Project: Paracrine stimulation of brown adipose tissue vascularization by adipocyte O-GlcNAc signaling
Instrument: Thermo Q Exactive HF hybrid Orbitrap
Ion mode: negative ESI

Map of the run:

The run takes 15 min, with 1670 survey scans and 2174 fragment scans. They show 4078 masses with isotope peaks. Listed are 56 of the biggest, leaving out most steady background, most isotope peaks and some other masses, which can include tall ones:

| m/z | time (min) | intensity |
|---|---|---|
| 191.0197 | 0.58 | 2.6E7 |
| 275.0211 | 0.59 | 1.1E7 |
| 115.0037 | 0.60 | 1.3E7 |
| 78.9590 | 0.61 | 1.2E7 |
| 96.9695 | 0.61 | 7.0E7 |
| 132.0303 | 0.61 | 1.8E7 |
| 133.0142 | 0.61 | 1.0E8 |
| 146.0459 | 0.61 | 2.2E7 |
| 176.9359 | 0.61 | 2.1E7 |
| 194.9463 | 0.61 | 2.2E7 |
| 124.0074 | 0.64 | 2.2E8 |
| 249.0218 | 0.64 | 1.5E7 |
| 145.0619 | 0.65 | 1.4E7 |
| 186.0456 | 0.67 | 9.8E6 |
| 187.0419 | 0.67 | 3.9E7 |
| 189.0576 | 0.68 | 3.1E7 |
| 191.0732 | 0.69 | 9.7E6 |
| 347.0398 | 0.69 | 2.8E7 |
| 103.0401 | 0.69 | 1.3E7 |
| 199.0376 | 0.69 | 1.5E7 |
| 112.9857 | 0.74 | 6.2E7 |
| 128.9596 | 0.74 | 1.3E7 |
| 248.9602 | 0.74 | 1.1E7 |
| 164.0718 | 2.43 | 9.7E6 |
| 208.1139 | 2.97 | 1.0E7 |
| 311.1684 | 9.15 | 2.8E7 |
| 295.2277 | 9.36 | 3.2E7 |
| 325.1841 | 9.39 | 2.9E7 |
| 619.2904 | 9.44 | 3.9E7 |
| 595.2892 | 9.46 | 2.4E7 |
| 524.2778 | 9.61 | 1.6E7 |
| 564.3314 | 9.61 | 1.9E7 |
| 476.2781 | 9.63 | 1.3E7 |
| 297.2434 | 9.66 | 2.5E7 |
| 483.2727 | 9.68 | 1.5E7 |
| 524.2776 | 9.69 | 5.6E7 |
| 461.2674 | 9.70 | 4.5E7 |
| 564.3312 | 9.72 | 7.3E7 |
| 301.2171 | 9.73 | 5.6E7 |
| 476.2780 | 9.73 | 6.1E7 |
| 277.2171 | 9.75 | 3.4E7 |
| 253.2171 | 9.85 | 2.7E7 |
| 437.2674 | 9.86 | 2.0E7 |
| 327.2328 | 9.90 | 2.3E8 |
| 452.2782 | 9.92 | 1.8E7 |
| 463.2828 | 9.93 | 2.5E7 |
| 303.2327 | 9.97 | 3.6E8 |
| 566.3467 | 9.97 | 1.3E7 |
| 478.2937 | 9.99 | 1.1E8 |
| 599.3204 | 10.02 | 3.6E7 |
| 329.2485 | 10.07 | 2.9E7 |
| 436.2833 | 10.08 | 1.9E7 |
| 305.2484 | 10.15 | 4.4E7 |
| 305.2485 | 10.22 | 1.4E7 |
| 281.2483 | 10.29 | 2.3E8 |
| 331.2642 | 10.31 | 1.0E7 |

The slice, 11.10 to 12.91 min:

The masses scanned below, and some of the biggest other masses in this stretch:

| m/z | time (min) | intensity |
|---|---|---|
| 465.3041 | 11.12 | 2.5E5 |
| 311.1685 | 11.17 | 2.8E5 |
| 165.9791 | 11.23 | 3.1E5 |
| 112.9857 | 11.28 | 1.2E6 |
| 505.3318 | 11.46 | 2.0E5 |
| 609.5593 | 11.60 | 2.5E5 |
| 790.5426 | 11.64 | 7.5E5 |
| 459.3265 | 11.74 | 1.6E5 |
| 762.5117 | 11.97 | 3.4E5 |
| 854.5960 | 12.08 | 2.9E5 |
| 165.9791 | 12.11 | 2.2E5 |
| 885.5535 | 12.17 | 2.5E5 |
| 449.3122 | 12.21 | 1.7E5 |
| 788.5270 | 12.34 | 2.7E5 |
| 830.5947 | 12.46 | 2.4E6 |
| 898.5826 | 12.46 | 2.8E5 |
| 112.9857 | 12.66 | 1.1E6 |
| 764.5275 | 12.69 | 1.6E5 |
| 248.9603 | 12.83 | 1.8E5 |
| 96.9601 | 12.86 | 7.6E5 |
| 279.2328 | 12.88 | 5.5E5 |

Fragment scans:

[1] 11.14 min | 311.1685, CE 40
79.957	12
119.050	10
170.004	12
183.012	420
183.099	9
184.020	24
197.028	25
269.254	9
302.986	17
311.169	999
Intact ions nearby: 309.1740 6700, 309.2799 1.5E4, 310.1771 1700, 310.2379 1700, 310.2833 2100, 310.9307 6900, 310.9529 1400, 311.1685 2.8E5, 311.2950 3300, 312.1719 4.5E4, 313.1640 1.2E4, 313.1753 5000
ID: Ion C17H27O3S-, likely [M-H]- of C17H28O3S; structure open. Confidence 0.98. Class: Benzene and substituted derivatives.
Peaks:
183.012 = C8H7O3S-
197.028 = C9H9O3S-
311.169 = C17H27O3S- precursor
Chance of each structure for C17H28O3S [M-H]-:
13% 4-undecan-3-ylbenzenesulfonic acid, CCCCCCCCC(CC)c1ccc(S(=O)(=O)O)cc1
11% 4-undecan-6-ylbenzenesulfonic acid, CCCCCC(CCCCC)c1ccc(S(=O)(=O)O)cc1
7% C11-LAS, CCCCCCC(CCCC)c1ccc(S(=O)(=O)O)cc1
7% 4-undecan-2-ylbenzenesulfonic acid, CCCCCCCCCC(C)c1ccc(S(=O)(=O)O)cc1
62% other

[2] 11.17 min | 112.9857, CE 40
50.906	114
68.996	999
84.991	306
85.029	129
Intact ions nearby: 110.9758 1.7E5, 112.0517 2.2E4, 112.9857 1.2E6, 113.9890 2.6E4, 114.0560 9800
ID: Ion C2F3O2-, likely [M-H]- of C2HF3O2; structure open. Confidence 0.99. Class: Carboxylic acids and derivatives.
Peaks:
68.996 = CF3-
84.991 = CF3O-
Chance of each structure for C2HF3O2 [M-H]-:
58% Trifluoroacetic acid, O=C(O)C(F)(F)F
42% other

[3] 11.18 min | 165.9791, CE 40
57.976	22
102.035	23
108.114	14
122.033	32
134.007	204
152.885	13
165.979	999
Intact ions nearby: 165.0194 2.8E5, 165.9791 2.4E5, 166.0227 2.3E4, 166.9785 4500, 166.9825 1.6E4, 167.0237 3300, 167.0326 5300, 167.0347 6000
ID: Best structure, with high confidence: 2-Mercaptobenzothiazole, Sc1nc2ccccc2s1 (C7H5NS2, [M-H]-). Confidence 0.93. Class: Benzothiazoles.
Peaks:
57.976 = CNS-
102.035 = C7H4N-
134.007 = C7H4NS-
165.979 = C7H4NS2- precursor
Chance of each structure for C7H5NS2 [M-H]-:
93% 2-Mercaptobenzothiazole, Sc1nc2ccccc2s1
7% other

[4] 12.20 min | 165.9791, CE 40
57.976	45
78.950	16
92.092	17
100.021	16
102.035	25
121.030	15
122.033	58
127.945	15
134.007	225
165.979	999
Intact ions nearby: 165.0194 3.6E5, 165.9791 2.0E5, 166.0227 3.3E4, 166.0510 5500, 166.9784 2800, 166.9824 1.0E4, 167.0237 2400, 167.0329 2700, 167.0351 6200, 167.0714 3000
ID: Tentative formulas, best first: C7H4NS2- 0.83. Top candidate: [M-H]- of C7H5NS2. Under C7H4NS2-: assigned product ions: 134.007 C7H4NS-, 102.035 C7H4N-, 57.976 CNS-.

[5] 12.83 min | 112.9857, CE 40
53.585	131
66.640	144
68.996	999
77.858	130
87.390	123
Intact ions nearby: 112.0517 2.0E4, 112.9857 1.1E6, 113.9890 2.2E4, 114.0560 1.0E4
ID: Ion C2F3O2-, likely [M-H]- of C2HF3O2; structure open. This scan alone may not settle the call. Confidence 0.92.
Peaks:
68.996 = CF3-
Chance of each structure for C2HF3O2 [M-H]-:
37% Trifluoroacetic acid, O=C(O)C(F)(F)F
22% 2,2-difluoro-2-hydroxyacetyl fluoride, O=C(F)C(O)(F)F
41% other

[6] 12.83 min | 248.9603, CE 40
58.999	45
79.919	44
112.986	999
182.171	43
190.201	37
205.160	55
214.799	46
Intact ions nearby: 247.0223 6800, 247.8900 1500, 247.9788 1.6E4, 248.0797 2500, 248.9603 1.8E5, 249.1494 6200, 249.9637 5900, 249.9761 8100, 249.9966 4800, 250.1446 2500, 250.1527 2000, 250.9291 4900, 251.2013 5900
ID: Reads as inorganic or metal-containing ion. Confidence 0.65.

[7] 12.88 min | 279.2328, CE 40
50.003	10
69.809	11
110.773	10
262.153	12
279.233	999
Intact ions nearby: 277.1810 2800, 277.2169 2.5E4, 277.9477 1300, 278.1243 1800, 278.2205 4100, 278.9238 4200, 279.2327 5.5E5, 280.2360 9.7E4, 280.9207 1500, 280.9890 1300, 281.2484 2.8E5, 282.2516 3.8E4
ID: Tentative composition C18H31O2-. This scan alone may not settle the call.

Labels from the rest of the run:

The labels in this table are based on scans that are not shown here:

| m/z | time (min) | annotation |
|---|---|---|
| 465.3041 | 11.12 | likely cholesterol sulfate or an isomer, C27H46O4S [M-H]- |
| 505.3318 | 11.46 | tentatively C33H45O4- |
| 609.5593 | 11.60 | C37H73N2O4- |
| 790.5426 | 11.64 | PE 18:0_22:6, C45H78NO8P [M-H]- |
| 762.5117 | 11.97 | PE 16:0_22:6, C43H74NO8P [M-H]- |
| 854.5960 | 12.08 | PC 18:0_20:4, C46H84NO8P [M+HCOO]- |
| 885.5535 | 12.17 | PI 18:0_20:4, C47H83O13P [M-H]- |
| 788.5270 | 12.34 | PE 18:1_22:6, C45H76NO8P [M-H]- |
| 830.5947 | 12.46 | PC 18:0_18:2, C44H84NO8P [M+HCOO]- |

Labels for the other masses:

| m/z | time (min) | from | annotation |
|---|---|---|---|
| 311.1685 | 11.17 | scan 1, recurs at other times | probably C17H28O3S [M-H]- (perhaps background, or a peak's tail) |
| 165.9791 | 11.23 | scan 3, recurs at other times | 2-Mercaptobenzothiazole, C7H5NS2 [M-H]-, usually a lab contaminant (perhaps background, or a peak's tail) |
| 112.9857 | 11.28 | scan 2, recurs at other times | probably C2HF3O2 [M-H]- (perhaps background, or a peak's tail) |
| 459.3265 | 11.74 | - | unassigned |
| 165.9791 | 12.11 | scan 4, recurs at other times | unassigned (perhaps background, or a peak's tail) |
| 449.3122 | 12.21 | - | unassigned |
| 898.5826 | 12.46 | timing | probably [M+HCOO+HCOONa]- of the molecule that gives 830.5947 (PC 18:0_18:2) |
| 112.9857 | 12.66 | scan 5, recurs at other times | probably C2HF3O2 [M-H]- (perhaps background, or a peak's tail) |
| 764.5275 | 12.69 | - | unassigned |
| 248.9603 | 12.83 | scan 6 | probably an inorganic or metal-containing ion |
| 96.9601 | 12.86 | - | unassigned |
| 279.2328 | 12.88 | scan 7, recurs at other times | tentatively C18H31O2- (perhaps background, or a peak's tail) |

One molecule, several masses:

- At 12.46 min, 2 masses probably come from one molecule, PC 18:0_18:2 (C44H84NO8P): 830.5947 [M+HCOO]- and 898.5826 [M+HCOO+HCOONa]-.